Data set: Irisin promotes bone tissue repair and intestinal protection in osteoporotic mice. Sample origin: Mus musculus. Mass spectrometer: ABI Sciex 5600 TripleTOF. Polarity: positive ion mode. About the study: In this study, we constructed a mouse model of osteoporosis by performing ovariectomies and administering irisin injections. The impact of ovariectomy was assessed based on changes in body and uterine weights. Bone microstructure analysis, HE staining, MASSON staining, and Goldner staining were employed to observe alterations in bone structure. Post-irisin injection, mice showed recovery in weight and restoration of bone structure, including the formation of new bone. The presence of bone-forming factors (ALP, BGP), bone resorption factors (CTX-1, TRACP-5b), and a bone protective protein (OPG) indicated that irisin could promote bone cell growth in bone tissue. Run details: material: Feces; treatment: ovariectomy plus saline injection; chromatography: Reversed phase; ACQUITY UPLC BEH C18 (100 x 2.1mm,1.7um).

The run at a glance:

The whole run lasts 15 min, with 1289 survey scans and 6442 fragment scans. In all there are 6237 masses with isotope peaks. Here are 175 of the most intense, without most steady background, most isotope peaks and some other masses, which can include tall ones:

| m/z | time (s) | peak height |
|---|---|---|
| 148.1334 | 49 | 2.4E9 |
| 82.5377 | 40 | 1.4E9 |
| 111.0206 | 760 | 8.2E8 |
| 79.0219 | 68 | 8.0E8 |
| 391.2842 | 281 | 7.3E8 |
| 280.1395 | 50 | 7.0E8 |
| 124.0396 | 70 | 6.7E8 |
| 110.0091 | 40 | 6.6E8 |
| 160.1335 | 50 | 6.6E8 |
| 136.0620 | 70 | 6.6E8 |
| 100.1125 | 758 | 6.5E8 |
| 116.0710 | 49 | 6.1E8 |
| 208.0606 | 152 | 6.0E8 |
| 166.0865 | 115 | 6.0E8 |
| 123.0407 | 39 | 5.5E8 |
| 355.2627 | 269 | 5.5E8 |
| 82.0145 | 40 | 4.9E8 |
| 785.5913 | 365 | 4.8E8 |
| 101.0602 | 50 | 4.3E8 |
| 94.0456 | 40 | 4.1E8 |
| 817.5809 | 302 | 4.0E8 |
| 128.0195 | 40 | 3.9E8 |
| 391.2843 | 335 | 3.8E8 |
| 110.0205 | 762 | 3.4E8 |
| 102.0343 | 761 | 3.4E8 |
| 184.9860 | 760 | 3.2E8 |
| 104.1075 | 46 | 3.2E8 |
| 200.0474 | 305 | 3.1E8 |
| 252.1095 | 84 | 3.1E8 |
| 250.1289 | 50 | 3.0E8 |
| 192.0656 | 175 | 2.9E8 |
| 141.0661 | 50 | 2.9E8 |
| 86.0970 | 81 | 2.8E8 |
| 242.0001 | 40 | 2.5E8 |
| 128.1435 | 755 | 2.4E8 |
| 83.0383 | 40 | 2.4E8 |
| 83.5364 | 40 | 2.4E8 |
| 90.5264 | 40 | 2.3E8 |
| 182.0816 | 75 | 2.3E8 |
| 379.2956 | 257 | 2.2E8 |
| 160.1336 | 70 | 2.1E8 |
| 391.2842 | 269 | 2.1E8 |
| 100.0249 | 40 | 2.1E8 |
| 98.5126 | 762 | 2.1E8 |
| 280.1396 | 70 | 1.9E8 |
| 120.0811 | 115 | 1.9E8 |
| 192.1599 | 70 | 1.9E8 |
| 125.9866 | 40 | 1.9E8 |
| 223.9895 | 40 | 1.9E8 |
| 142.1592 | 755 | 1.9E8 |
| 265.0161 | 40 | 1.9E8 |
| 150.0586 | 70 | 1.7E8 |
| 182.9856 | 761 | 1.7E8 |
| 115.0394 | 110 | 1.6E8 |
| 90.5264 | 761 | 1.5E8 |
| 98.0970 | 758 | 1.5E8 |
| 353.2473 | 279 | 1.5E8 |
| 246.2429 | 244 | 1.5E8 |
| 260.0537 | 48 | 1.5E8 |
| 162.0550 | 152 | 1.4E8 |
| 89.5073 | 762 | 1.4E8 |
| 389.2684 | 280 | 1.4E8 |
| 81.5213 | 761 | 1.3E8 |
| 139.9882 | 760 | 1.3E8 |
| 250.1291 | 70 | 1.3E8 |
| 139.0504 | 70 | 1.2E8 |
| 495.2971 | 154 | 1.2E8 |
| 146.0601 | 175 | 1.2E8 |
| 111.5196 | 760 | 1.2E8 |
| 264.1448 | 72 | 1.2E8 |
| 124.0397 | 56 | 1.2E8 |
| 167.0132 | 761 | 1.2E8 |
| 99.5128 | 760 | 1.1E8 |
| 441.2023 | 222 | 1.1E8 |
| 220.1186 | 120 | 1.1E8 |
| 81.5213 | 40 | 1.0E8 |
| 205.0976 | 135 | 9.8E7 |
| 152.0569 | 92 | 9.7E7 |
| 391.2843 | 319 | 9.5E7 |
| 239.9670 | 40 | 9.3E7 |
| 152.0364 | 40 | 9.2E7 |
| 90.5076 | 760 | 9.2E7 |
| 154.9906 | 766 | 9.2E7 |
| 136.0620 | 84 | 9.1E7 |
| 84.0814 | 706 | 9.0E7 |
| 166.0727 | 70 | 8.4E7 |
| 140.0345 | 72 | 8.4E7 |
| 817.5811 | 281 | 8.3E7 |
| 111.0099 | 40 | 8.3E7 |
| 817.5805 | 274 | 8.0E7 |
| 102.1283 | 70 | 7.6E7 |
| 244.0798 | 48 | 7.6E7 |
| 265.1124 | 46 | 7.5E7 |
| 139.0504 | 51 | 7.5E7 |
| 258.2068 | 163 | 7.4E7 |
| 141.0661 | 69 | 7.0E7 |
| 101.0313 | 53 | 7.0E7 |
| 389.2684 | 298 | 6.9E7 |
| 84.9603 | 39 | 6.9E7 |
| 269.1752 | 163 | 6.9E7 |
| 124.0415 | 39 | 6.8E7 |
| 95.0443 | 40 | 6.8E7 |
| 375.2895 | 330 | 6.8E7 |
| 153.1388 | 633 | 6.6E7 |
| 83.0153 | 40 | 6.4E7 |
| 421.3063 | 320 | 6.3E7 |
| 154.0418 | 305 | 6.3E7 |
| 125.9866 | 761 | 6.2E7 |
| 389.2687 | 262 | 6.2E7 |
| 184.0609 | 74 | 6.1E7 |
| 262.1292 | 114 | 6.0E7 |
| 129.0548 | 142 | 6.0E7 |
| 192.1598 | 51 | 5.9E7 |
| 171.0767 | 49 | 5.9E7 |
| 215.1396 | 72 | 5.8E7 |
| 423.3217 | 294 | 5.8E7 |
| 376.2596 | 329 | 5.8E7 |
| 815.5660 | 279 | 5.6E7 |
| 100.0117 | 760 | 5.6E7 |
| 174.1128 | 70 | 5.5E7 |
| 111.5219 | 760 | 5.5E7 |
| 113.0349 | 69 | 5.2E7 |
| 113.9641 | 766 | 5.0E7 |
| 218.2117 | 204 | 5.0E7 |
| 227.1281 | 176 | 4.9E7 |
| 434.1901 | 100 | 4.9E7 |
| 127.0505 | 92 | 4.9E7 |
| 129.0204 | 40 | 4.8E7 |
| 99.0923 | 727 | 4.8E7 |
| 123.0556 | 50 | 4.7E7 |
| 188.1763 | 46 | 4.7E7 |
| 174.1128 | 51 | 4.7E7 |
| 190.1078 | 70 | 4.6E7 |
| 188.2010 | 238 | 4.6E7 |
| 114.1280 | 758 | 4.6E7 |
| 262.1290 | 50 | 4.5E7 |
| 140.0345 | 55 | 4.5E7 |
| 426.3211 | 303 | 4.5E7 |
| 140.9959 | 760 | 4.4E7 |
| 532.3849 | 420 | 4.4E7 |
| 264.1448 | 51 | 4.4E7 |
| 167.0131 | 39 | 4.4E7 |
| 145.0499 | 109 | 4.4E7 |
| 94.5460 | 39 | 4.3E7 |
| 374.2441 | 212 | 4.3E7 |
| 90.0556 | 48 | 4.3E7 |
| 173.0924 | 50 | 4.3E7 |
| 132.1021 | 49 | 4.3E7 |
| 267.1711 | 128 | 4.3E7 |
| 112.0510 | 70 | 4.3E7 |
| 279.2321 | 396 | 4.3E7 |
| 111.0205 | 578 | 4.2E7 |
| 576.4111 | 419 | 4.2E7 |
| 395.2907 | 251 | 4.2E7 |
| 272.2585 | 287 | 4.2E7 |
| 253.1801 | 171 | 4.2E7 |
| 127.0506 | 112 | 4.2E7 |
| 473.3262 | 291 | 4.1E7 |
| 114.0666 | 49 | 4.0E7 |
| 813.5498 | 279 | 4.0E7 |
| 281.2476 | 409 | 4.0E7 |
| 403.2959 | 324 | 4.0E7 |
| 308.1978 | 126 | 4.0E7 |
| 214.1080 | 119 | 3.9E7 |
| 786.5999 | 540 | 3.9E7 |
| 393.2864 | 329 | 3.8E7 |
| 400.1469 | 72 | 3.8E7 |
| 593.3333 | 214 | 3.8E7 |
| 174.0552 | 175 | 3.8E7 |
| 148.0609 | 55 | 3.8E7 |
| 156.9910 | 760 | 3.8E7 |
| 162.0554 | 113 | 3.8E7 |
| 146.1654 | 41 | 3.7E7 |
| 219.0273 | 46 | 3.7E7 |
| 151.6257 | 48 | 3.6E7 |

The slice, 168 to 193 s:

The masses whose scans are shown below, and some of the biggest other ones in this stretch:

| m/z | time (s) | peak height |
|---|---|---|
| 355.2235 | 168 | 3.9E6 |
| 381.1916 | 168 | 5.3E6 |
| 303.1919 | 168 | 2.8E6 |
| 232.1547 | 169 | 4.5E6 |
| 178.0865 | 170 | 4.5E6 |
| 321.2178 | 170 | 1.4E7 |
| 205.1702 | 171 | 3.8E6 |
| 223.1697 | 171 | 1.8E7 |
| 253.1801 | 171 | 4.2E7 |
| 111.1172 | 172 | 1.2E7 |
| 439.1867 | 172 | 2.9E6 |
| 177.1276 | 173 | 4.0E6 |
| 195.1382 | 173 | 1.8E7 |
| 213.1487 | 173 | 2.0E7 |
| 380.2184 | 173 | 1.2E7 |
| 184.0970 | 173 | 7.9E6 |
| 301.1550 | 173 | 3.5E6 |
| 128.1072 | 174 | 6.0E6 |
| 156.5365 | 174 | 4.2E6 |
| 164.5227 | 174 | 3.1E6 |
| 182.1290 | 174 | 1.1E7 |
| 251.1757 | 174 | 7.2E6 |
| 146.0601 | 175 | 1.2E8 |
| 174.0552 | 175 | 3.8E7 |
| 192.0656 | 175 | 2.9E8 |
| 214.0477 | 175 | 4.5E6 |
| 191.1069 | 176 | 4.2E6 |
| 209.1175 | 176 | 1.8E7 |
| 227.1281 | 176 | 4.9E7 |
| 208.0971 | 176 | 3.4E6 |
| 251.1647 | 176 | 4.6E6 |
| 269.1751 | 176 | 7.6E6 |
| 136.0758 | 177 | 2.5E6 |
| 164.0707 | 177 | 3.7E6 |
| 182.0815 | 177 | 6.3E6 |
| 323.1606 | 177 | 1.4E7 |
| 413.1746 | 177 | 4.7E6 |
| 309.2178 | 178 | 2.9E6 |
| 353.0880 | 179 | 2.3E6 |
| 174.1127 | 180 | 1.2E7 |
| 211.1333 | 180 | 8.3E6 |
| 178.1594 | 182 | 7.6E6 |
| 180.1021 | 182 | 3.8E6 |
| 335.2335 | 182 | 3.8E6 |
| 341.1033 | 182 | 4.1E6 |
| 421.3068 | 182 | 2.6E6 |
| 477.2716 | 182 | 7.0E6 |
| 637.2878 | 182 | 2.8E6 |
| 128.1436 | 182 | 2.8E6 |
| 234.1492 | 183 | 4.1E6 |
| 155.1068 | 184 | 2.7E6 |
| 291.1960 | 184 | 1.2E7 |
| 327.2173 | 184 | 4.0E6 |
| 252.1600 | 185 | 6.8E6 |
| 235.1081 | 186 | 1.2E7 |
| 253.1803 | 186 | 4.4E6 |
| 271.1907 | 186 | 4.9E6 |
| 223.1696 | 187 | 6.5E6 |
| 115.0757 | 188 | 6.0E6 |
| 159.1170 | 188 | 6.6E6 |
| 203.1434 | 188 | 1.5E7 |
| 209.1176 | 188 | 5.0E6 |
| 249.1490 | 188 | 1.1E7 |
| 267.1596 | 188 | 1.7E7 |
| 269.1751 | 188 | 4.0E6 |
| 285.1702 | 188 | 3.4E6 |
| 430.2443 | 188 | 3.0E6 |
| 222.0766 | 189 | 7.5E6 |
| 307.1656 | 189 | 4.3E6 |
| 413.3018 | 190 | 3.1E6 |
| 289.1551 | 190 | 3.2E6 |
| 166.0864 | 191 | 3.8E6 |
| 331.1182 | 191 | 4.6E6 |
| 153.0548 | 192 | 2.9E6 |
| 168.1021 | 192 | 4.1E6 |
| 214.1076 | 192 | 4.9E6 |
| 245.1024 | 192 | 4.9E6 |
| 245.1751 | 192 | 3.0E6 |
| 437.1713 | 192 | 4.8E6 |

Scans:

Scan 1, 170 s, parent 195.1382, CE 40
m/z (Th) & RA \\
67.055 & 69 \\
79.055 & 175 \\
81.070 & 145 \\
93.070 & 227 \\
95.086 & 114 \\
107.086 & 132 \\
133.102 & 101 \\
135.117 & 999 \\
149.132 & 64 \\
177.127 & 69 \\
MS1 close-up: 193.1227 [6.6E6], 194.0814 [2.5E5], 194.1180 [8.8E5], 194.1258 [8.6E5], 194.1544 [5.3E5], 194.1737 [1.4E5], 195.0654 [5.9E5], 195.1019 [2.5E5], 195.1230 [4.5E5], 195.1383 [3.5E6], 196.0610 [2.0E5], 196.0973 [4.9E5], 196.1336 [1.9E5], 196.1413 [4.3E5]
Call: Fragment formulas: 135.117 C10H15+, 93.070 C7H9+, 81.070 C6H9+, 79.055 C6H7+. Composition C12H19O2+; not identified further. (p = 1.00)

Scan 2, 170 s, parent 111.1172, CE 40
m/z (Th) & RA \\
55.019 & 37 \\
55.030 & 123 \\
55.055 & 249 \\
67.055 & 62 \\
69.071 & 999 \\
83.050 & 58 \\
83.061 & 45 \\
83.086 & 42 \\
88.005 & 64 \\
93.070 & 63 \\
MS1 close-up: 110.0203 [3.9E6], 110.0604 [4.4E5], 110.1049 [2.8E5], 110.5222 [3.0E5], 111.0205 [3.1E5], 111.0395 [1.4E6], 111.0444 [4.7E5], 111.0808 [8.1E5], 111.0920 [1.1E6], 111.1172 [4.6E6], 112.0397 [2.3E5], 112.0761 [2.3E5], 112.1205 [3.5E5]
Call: Assigned ions: 69.071 C5H9+, 67.055 C5H7+, 55.055 C4H7+. Composition C8H15+; not identified further. (p = 1.00)

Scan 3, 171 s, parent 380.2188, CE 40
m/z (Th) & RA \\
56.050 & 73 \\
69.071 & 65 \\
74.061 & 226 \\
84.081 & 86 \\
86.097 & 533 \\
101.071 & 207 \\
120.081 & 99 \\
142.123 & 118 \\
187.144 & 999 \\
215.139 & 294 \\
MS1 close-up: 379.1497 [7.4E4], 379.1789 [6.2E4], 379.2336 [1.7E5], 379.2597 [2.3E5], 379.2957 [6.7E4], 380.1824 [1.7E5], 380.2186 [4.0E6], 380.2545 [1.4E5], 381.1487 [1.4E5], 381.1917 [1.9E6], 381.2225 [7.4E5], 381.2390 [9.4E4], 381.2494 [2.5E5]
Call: Assigned product ions: 215.139 C10H19N2O3+, 187.144 C9H19N2O2+, 86.097 C5H12N+. C19H30N3O5+; most likely C19H29N3O5 as [M+H]+. No structure assigned. (p = 0.98).
Ranked candidates for C19H29N3O5 [M+H]+: Thr-Ile-Phe, CCC(C)C(NC(=O)C(N)C(C)O)C(=O)NC(Cc1ccccc1)C(=O)O 0.44; Thr-Leu-Phe, CC(C)CC(NC(=O)C(N)C(C)O)C(=O)NC(Cc1ccccc1)C(=O)O 0.07; not listed 0.49

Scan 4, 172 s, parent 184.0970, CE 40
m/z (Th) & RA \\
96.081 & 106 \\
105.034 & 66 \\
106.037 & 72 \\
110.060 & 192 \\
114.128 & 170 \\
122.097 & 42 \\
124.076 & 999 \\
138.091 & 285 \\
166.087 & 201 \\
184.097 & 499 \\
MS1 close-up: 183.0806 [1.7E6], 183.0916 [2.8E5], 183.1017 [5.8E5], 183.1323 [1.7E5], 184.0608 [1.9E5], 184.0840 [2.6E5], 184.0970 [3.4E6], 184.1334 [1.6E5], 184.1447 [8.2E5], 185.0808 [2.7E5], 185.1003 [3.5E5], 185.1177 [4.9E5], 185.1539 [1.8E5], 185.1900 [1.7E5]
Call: C9H14NO3+; most likely C9H13NO3 as [M+H]+. No structure assigned. (p = 0.88).
Ranked candidates for C9H13NO3 [M+H]+: CC1(C)OC(=O)C2C(=O)NCCC21 0.07; O=C(O)CC12CCCN1C(=O)CC2 (in silico) 0.04; not listed 0.89

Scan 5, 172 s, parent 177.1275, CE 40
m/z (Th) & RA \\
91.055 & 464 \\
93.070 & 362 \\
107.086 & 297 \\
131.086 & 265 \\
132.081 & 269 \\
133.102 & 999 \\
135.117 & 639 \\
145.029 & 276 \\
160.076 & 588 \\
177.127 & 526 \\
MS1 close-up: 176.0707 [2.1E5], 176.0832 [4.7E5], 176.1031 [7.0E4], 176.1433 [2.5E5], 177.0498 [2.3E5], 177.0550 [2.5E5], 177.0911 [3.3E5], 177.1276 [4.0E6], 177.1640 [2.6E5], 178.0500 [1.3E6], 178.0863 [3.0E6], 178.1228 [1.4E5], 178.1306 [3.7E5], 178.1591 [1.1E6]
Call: Assigned product ions: 135.117 C10H15+, 133.102 C10H13+, 131.086 C10H11+, 107.086 C8H11+, 93.070 C7H9+, 91.055 C7H7+. Composition C12H17O+; not identified further. (p = 1.00)

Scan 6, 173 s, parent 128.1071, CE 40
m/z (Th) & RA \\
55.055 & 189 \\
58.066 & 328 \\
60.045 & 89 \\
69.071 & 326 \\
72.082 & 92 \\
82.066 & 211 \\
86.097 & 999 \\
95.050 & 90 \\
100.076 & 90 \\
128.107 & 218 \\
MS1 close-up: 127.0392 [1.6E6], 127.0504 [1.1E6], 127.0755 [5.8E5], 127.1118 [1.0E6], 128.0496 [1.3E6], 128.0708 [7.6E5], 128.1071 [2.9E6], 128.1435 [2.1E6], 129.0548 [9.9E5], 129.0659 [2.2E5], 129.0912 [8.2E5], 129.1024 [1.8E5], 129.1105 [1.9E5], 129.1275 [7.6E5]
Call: Assigned ions: 86.097 C5H12N+, 69.071 C5H9+, 58.066 C3H8N+. Composition C7H14NO+; not identified further. (p = 1.00).
Ranked candidates: 3-Amino-5-methylhexanoic acid, CC(C)CC(N)CC(=O)O as [M+H-H2O]+ 0.24; 4-butylazetidin-2-one, CCCCC1CC(=O)N1 as [M+H]+ 0.05; 3-Amino-4-methylhexanoic acid, CCC(C)C(N)CC(=O)O as [M+H-H2O]+ 0.04; 4-(2-methylpropyl)azetidin-2-one, CC(C)CC1CC(=O)N1 as [M+H]+ 0.03; not listed 0.64

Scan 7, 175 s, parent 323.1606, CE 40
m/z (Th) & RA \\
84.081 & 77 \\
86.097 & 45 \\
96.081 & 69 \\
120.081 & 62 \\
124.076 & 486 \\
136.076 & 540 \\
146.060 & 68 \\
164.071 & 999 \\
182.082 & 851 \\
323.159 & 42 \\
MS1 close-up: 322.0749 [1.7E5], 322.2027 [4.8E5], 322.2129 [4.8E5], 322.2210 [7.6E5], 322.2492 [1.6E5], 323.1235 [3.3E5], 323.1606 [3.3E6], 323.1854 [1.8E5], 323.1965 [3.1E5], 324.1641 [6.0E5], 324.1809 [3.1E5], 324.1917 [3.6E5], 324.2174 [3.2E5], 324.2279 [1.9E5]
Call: Fragments: 182.082 C9H12NO3+, 164.071 C9H10NO2+, 136.076 C8H10NO+, 124.076 C7H10NO+, 96.081 C6H10N+, 84.081 C5H10N+. Best ion formula, uncertain: C16H23N2O5+. (p = 0.51)

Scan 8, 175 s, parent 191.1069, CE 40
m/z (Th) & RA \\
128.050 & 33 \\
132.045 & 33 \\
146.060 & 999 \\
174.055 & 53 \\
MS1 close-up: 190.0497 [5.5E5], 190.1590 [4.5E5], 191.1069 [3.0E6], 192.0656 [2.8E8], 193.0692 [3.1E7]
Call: Probably not a sample metabolite as such: calcium adduct ion, CaC6H19N2O2+. (p = 0.58)

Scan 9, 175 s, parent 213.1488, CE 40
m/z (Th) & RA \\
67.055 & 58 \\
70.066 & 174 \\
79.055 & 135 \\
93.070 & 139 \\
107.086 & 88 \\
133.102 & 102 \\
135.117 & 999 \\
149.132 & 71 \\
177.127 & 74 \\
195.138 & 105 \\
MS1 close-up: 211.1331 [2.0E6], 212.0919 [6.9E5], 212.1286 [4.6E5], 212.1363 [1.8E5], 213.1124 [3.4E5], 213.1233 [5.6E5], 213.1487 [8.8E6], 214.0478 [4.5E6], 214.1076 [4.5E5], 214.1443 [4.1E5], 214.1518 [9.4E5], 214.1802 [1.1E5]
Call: Neutral losses: H2O to 195.138. Low-mass fragments fit 149.132 C11H17+, 135.117 C10H15+, 107.086 C8H11+, 93.070 C7H9+, 79.055 C6H7+.

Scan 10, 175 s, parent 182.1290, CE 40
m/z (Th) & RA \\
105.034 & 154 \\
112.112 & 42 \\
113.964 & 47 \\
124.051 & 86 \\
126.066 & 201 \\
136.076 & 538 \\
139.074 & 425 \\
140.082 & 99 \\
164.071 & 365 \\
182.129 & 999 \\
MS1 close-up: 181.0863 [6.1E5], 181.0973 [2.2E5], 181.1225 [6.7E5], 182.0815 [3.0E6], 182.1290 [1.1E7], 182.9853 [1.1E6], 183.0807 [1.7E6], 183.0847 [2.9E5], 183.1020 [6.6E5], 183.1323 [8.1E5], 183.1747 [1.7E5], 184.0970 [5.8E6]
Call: Neutral losses: C3H6 to 140.082, C4H8 to 126.066. Assigned product ions: 140.082 C6H10N3O+, 136.076 C8H10NO+, 126.066 C5H8N3O+, 124.051 C5H6N3O+, 112.112 C7H14N+. C9H16N3O+; most likely C9H15N3O as [M+H]+. No structure assigned. (p = 0.86)

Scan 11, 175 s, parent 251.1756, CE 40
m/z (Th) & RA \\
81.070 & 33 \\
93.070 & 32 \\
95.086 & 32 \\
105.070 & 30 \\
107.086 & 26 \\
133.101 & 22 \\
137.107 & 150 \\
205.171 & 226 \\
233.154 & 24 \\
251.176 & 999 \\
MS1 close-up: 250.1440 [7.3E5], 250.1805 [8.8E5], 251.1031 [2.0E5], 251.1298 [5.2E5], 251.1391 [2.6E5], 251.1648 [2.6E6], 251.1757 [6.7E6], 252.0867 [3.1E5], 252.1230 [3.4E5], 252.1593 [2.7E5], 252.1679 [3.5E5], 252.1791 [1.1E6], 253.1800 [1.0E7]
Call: Neutral losses: CH2O2 to 205.171. Assigned ions: 205.171 C13H21N2+, 137.107 C8H13N2+, 81.070 C6H9+. C14H23N2O2+; most likely C14H22N2O2 as [M+H]+. No structure assigned. (p = 0.79)

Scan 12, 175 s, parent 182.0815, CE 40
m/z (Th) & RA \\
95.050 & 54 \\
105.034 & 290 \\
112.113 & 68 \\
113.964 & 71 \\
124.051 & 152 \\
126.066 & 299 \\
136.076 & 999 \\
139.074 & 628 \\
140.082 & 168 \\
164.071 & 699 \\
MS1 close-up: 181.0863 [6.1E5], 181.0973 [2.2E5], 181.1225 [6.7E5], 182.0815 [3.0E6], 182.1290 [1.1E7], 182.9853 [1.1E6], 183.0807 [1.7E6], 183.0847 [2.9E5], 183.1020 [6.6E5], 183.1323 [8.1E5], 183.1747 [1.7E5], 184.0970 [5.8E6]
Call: Assigned product ions: 164.071 C9H10NO2+, 136.076 C8H10NO+, 105.034 C7H5O+. Composition C9H12NO3+; not identified further. (p = 0.98)

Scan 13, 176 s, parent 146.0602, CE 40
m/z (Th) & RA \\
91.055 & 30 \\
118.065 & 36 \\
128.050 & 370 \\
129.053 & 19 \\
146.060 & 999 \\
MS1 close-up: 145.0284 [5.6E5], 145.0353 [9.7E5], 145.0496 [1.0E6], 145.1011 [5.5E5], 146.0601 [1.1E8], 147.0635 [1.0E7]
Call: Composition C9H8NO+; not identified further. May be an in-source fragment. (p = 1.00)

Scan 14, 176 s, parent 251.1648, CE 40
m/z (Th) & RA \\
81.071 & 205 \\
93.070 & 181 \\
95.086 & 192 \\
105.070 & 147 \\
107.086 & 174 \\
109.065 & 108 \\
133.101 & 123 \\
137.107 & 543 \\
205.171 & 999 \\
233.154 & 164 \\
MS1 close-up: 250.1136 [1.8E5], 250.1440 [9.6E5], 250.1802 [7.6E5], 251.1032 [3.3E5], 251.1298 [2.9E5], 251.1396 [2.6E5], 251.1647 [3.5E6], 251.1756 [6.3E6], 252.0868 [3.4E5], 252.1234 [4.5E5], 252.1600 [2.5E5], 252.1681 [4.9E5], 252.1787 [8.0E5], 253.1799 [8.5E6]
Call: Peaks explained: 95.086 C7H11+, 93.070 C7H9+, 81.071 C6H9+. Best ion formula, uncertain: C15H23O3+. The spectrum may be mixed.

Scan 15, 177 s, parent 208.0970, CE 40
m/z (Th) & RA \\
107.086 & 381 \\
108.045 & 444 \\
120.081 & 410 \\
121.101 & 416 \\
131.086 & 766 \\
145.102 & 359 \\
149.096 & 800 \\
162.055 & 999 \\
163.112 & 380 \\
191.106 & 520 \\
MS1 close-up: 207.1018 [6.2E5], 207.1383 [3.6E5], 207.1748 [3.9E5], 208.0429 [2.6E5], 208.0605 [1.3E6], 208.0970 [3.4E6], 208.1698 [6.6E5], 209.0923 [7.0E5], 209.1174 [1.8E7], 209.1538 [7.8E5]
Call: Assigned ions: 162.055 C9H8NO2+, 149.096 C10H13O+. Composition C11H14NO3+; not identified further. (p = 0.93)

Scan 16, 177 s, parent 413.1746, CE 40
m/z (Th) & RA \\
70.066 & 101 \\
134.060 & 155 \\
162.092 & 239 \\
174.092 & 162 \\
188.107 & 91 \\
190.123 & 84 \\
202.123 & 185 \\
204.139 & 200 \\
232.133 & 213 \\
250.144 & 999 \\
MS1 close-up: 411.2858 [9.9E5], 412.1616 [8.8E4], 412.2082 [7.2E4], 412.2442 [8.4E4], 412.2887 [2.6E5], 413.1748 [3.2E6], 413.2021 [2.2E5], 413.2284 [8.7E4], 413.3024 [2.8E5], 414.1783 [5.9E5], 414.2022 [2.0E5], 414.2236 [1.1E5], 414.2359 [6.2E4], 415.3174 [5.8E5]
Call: Low-mass fragments fit 70.066 C4H8N+. Candidate ion formulas, none certain: C19H29N2O6S+, score 0.50.

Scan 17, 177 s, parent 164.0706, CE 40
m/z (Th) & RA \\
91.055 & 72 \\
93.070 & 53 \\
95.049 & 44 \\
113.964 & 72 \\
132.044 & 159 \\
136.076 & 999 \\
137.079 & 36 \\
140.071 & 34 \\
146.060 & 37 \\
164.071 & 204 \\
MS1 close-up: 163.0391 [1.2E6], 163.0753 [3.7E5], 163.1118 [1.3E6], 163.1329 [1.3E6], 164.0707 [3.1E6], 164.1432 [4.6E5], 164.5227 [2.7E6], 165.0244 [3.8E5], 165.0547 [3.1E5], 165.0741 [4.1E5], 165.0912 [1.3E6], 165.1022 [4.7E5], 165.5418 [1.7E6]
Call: Comes out with scan 7, whose fragments include this mass, so it may be a piece formed before the scan. From this scan alone: Assigned product ions: 136.076 C8H10NO+, 132.044 C8H6NO+. Composition C9H10NO2+; not identified further. (p = 0.98).
Ranked candidates for C9H11NO3 [M+H-H2O]+: Tyrosine, NC(Cc1ccc(O)cc1)C(=O)O 0.15; 2-(2-imino-6-oxocyclohexylidene)propanoic acid, CC(C(=O)O)=C1C(=N)CCCC1=O 0.05; CC(=O)c1c(CO)cnc(C)c1O 0.04; 3-Hydroxyphenylalanine, NC(Cc1cccc(O)c1)C(=O)O 0.03; not listed 0.73

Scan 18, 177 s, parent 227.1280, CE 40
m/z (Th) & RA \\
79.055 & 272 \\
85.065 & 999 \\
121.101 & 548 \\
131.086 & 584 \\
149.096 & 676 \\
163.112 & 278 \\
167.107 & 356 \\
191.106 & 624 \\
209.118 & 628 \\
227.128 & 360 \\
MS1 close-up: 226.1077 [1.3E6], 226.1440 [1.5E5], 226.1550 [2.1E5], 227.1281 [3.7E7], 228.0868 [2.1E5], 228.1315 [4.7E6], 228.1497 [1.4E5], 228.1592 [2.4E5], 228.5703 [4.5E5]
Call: Fragment formulas: 149.096 C10H13O+, 85.065 C5H9O+. Formula C12H18O4, ion [M+H]+. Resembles 12-hydroxyjasmonic acid (O=C(O)CC1CCC(=O)C1CC=CCCO) but not peak for peak; possibly an isomer. Compound class: Fatty Acyls.

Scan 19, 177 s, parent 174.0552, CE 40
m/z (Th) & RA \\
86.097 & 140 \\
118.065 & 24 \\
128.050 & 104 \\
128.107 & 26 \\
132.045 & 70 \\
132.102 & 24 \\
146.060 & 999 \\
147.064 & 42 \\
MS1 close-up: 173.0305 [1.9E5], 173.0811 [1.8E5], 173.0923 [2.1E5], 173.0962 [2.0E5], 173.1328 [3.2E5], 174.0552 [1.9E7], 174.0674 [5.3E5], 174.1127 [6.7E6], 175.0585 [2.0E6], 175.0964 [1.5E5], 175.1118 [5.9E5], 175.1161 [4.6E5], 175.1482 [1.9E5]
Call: Peaks explained: 146.060 C9H8NO+, 132.045 C8H6NO+, 128.050 C9H6N+. Composition C10H8NO2+; not identified further. (p = 0.99)

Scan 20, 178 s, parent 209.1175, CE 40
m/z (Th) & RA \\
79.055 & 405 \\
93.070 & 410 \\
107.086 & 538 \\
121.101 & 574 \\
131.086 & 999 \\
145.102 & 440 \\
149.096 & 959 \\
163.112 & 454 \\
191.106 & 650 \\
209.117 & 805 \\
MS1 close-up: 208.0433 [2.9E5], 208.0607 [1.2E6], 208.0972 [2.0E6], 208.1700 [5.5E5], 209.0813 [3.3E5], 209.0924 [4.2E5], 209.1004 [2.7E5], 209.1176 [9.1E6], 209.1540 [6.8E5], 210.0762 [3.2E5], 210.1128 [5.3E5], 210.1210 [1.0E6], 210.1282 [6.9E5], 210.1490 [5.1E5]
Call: Appears at about the same time as scan 18, and together they fit one molecule, C12H18O4, as [M+H]+ there and [M+H-H2O]+ here. That would make the ion C12H17O3+.

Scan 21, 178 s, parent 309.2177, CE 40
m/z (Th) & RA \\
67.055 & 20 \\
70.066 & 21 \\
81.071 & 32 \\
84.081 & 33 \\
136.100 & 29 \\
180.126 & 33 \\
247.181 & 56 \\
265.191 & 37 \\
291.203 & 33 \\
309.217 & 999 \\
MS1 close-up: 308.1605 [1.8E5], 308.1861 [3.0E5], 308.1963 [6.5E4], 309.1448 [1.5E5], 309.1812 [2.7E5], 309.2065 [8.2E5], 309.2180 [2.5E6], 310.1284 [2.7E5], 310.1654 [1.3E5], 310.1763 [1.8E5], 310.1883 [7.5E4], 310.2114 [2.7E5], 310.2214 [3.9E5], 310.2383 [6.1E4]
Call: Low-mass fragments fit 84.081 C5H10N+, 81.071 C6H9+, 70.066 C4H8N+, 67.055 C5H7+.

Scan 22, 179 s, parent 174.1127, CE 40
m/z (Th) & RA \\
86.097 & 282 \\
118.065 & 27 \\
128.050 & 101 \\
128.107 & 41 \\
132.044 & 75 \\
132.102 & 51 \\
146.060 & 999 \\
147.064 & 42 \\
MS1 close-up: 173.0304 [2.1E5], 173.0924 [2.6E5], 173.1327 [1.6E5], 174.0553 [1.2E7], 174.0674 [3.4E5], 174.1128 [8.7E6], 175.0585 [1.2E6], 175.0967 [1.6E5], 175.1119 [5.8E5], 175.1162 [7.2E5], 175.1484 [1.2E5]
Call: Assigned product ions: 132.102 C6H14NO2+, 86.097 C5H12N+. C8H16NO3+; most likely C8H15NO3 as [M+H]+. No structure assigned. Some main peaks are unassigned, so the spectrum may be mixed. The spectrum may be mixed.

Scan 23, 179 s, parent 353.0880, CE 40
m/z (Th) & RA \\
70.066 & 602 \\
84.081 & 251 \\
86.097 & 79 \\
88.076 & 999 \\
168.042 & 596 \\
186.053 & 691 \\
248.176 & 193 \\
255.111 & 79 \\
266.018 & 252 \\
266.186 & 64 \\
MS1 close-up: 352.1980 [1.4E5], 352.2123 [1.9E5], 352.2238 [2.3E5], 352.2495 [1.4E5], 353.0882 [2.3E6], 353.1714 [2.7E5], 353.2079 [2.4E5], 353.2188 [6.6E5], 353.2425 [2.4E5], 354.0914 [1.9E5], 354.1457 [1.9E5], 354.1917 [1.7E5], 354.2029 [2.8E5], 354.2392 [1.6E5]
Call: Reads as metal adduct ion. (p = 0.54)

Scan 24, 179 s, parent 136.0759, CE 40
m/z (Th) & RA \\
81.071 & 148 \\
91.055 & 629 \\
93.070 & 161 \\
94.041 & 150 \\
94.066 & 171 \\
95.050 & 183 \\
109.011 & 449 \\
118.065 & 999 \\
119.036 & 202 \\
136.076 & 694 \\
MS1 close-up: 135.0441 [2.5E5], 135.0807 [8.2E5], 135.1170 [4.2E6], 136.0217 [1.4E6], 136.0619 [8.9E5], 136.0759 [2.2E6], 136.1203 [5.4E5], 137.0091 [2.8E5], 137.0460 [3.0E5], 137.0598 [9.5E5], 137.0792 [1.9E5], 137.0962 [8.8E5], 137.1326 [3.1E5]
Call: Neutral losses: H2O to 118.065, CH3NO to 91.055. Composition C8H10NO+; not identified further. A better scan would help confirm this. (p = 0.98) The spectrum may be mixed.

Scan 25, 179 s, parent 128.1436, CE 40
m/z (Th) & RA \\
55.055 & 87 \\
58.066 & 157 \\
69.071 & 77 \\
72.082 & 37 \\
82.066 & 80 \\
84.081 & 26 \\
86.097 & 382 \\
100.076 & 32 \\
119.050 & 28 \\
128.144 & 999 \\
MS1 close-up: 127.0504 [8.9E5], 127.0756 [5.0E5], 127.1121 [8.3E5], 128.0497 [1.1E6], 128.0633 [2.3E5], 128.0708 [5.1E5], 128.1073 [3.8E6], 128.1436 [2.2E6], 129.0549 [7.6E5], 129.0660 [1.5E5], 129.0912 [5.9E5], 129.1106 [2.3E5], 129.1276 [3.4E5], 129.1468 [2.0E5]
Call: Neutral losses: C3H6 to 86.097. Fragments: 86.097 C5H12N+, 84.081 C5H10N+, 72.082 C4H10N+, 69.071 C5H9+, 58.066 C3H8N+, 55.055 C4H7+. C8H18N+; most likely C8H17N as [M+H]+. No structure assigned. (p = 0.86) The spectrum may be mixed.

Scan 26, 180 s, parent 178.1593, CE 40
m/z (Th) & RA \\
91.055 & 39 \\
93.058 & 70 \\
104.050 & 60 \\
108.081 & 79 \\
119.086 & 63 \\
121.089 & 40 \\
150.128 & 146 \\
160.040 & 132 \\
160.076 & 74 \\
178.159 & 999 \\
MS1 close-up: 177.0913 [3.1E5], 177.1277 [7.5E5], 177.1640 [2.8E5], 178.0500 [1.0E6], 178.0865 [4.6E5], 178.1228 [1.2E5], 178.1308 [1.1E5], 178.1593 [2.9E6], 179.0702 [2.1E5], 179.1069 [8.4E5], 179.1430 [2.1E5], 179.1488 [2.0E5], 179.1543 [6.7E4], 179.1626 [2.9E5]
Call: Neutral losses: C2H4 to 150.128, C3H9N to 119.086. Peaks explained: 150.128 C10H16N+, 119.086 C9H11+, 108.081 C7H10N+. C12H20N+; most likely C12H19N as [M+H]+. No structure assigned. (p = 0.75)

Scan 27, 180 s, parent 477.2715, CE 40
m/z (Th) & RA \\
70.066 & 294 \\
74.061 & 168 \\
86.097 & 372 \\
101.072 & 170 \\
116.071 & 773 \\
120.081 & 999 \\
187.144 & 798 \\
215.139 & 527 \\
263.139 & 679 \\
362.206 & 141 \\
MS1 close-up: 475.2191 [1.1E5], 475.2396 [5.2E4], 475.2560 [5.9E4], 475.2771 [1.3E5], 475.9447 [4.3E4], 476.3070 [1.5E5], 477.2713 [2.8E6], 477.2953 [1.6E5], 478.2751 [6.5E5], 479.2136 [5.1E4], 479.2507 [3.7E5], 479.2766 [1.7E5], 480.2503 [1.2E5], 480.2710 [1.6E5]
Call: Fragments: 263.139 C14H19N2O3+, 215.139 C10H19N2O3+, 187.144 C9H19N2O2+, 120.081 C8H10N+, 116.071 C5H10NO2+, 86.097 C5H12N+. C24H37N4O6+; most likely C24H36N4O6 as [M+H]+. No structure assigned. (p = 1.00).
Ranked candidates for C24H36N4O6 [M+H]+: CCC(C)C(NC(=O)C(N)C(C)O)C(=O)NC(Cc1ccccc1)C(=O)N1CCCC1C(=O)O (in silico) 0.19; CC(C)CC(NC(=O)C(N)C(C)O)C(=O)NC(Cc1ccccc1)C(=O)N1CCCC1C(=O)O (in silico) 0.03; not listed 0.78

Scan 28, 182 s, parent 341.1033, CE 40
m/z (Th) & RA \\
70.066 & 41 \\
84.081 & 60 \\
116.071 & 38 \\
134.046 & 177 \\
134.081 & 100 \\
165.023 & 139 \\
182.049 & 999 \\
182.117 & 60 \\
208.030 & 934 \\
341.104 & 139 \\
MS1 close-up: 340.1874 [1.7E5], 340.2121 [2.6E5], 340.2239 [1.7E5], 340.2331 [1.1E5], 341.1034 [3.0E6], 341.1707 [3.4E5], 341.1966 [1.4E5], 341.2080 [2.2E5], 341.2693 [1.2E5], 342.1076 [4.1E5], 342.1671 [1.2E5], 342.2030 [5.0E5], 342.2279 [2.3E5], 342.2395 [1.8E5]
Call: Low-mass fragments fit 134.081 C5H12NO3+, 84.081 C5H10N+.

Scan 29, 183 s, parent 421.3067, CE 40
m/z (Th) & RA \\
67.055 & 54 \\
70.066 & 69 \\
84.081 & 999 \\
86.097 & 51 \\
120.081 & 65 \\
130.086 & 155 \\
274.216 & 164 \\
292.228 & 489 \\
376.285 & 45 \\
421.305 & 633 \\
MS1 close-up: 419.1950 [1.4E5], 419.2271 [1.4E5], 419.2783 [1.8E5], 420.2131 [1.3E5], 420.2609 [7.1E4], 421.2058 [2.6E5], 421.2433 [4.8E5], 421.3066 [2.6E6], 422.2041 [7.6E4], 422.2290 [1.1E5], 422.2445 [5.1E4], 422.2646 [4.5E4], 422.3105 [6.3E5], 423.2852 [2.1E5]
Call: Assigned product ions: 292.228 C18H30NO2+, 130.086 C6H12NO2+, 120.081 C8H10N+, 84.081 C5H10N+, 70.066 C4H8N+, 67.055 C5H7+. Best ion formula, uncertain: C24H41N2O4+. (p = 0.73)

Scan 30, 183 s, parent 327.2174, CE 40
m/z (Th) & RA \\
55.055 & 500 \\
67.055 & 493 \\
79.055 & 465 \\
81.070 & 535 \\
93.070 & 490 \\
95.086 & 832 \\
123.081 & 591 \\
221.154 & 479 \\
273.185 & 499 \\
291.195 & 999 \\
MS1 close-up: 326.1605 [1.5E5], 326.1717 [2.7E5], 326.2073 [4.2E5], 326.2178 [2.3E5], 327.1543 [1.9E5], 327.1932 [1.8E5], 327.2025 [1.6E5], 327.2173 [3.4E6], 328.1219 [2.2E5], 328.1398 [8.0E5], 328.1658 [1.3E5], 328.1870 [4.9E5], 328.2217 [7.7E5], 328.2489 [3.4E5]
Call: Low-mass fragments fit 123.081 C8H11O+, 95.086 C7H11+, 81.070 C6H9+, 67.055 C5H7+, 55.055 C4H7+.

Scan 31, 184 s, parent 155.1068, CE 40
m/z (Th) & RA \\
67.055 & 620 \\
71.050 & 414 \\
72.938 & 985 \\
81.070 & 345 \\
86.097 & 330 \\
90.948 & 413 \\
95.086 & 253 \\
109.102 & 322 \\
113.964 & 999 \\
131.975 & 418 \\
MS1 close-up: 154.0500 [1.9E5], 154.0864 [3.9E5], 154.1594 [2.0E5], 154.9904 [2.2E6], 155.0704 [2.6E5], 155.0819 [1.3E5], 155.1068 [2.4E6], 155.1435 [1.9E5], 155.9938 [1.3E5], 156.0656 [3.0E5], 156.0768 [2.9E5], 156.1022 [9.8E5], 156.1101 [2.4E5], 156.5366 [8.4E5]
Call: Neutral losses: CH2O2 to 109.102. Low-mass fragments fit 109.102 C8H13+, 86.097 C5H12N+, 81.070 C6H9+, 71.050 C4H7O+, 67.055 C5H7+. The spectrum may be mixed.

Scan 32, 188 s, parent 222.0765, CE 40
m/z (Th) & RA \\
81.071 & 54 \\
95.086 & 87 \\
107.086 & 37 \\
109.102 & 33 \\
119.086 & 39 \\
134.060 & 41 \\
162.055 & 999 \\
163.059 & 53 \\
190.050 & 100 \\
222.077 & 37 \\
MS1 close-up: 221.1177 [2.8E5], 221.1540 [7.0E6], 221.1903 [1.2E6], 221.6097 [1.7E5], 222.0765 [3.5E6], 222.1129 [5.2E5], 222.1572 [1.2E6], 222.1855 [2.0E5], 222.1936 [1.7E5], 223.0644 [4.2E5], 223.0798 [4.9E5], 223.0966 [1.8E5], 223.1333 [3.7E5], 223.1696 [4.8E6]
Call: Peaks explained: 190.050 C10H8NO3+, 162.055 C9H8NO2+, 81.071 C6H9+. C11H12NO4+; most likely C11H11NO4 as [M+H]+. No structure assigned. (p = 0.91).
Ranked candidates for C11H11NO4 [M+H]+: Methyl 5-hydroxyoxindole-3-acetate, COC(=O)CC1C(=O)Nc2ccc(O)cc21 0.12; not listed 0.88

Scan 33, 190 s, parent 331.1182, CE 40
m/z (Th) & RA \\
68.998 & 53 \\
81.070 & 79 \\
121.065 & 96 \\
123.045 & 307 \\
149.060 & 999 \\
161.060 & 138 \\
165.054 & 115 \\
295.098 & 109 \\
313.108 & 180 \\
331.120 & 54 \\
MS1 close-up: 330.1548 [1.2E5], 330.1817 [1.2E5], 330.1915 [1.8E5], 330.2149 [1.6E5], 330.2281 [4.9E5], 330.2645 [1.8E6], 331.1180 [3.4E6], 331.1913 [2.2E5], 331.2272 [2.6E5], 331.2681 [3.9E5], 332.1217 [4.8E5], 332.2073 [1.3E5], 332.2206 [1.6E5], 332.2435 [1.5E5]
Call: Peaks explained: 313.108 C18H17O5+, 295.098 C18H15O4+, 165.054 C9H9O3+, 161.060 C10H9O2+, 149.060 C9H9O2+, 123.045 C7H7O2+. C18H19O6+; most likely C18H18O6 as [M+H]+. No structure assigned. (p = 0.96). Likely class: Furanoid lignans.
Ranked candidates for C18H18O6 [M+H]+: 3,4-bis[(3,4-dihydroxyphenyl)methyl]oxolan-2-one, O=C1OCC(Cc2ccc(O)c(O)c2)C1Cc1ccc(O)c(O)c1 0.13; O=C1OCC(Cc2cc(O)cc(O)c2)C1Cc1cc(O)cc(O)c1 (in silico) 0.06; not listed 0.81

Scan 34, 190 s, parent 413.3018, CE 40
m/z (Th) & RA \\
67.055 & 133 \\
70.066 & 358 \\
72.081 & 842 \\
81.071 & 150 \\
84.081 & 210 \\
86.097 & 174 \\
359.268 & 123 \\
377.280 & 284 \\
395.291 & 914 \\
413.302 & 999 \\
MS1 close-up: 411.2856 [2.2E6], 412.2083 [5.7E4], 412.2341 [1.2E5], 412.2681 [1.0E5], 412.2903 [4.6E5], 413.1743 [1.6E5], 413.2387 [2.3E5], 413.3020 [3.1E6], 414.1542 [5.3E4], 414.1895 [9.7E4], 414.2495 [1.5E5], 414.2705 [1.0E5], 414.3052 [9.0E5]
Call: C22H41N2O5+; most likely C22H40N2O5 as [M+H]+. No structure assigned. (p = 0.93).
Ranked candidates for C22H40N2O5 [M+H]+: CCCCCC(O)C=CC1OC(O)CC(O)C1CC=CCC(=O)NCCCCN (in silico) 0.15; not listed 0.85

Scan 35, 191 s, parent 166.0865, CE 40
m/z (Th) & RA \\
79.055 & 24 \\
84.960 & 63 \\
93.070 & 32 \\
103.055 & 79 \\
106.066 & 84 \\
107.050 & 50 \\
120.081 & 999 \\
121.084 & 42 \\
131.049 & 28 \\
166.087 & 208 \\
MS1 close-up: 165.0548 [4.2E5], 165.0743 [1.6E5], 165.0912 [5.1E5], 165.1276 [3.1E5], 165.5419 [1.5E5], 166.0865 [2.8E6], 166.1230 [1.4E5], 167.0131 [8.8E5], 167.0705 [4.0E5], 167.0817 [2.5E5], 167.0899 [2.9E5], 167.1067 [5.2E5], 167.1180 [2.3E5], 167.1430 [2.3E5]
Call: Assigned ions: 131.049 C9H7O+, 120.081 C8H10N+, 107.050 C7H7O+, 103.055 C8H7+, 93.070 C7H9+, 79.055 C6H7+. Putatively Phenylalanine (C9H11NO2, [M+H]+): NC(Cc1ccccc1)C(=O)O

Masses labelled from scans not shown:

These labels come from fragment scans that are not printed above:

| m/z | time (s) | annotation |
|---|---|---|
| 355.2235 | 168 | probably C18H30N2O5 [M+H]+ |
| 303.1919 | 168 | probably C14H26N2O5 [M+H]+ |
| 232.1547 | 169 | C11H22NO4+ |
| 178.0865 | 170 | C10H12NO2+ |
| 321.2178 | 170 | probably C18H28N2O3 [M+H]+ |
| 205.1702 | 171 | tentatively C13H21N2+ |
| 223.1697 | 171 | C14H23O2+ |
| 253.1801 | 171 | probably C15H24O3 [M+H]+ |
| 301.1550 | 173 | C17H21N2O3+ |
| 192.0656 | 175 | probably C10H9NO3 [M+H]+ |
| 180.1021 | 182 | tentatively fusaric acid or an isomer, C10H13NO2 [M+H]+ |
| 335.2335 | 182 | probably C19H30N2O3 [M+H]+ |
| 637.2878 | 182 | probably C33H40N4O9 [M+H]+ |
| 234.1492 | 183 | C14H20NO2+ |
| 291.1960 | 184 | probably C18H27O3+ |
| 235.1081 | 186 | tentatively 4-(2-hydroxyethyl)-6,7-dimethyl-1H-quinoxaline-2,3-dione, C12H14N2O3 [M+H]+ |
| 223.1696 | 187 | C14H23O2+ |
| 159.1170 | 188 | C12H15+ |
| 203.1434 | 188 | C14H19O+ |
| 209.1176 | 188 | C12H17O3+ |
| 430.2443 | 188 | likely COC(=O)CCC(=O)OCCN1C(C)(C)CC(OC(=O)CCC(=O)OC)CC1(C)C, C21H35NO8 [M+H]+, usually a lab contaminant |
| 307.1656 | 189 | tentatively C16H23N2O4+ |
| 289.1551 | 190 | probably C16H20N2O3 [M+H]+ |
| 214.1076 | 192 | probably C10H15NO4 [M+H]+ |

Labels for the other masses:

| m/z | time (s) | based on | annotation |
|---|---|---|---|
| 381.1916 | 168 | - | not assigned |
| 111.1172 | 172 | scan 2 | C8H15+ |
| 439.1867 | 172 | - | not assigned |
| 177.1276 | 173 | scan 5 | C12H17O+ |
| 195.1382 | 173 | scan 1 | C12H19O2+ |
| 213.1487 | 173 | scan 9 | not assigned |
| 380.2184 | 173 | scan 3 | probably C19H29N3O5 [M+H]+ |
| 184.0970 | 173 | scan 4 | probably C9H13NO3 [M+H]+ |
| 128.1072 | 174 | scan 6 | C7H14NO+ |
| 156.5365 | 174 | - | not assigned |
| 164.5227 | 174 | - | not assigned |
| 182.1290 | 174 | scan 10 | probably C9H15N3O [M+H]+ |
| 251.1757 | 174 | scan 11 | probably C14H22N2O2 [M+H]+ |
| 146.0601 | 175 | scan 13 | C9H8NO+ |
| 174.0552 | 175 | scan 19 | C10H8NO2+ |
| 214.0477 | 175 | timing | probably [M+Na]+ of the molecule that gives 192.0656 (C10H9NO3) |
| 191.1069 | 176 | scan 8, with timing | probably an in-source fragment of the molecule that gives 227.1281 (tentatively 12-hydroxyjasmonic acid or an isomer) |
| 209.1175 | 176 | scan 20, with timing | probably [M+H-H2O]+ of the molecule that gives 227.1281 (tentatively 12-hydroxyjasmonic acid or an isomer) |
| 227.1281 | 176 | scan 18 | tentatively 12-hydroxyjasmonic acid or an isomer, C12H18O4 [M+H]+ |
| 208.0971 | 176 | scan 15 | C11H14NO3+ |
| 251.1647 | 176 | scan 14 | tentatively C15H23O3+ (the spectrum may be mixed) |
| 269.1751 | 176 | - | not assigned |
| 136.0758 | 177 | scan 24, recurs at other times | probably C8H10NO+ (the spectrum may be mixed) (perhaps background, or a peak's tail) |
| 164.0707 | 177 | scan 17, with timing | C9H10NO2+, probably an in-source fragment of the molecule that gives 323.1606 (tentatively C16H23N2O5+) |
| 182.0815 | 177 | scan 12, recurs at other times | C9H12NO3+ (perhaps background, or a peak's tail) |
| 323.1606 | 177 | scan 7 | tentatively C16H23N2O5+ |
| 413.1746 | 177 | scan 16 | not assigned |
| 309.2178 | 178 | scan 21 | not assigned |
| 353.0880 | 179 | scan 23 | probably a metal adduct ion |
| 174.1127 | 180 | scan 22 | probably C8H15NO3 [M+H]+ (the spectrum may be mixed) |
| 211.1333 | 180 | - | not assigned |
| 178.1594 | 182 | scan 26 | probably C12H19N [M+H]+ |
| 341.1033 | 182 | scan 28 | not assigned |
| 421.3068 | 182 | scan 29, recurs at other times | tentatively C24H41N2O4+ (perhaps background, or a peak's tail) |
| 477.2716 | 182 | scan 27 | probably C24H36N4O6 [M+H]+ |
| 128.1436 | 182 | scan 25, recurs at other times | probably C8H17N [M+H]+ (the spectrum may be mixed) (perhaps background, or a peak's tail) |
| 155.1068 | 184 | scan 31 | not assigned |
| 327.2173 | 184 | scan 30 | not assigned |
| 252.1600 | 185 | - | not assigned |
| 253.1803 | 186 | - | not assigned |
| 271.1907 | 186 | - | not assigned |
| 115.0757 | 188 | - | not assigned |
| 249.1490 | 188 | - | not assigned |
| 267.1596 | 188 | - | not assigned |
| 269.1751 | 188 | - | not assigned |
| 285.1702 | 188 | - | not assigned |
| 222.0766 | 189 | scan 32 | probably C11H11NO4 [M+H]+ |
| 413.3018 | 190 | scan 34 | probably C22H40N2O5 [M+H]+ |
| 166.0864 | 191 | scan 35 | putatively Phenylalanine, C9H11NO2 [M+H]+ |
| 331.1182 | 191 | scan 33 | probably C18H18O6 [M+H]+ |
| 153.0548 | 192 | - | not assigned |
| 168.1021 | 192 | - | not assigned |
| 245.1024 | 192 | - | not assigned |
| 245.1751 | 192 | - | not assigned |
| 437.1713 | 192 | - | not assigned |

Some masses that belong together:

- At 175 s, 2 masses probably come from one molecule, C10H9NO3: 192.0656 [M+H]+ and 214.0477 [M+Na]+.
- At 176 s, 3 masses probably come from one molecule, tentatively 12-hydroxyjasmonic acid or an isomer (C12H18O4): 227.1281 [M+H]+, 209.1175 [M+H-H2O]+ and 191.1069 fragment.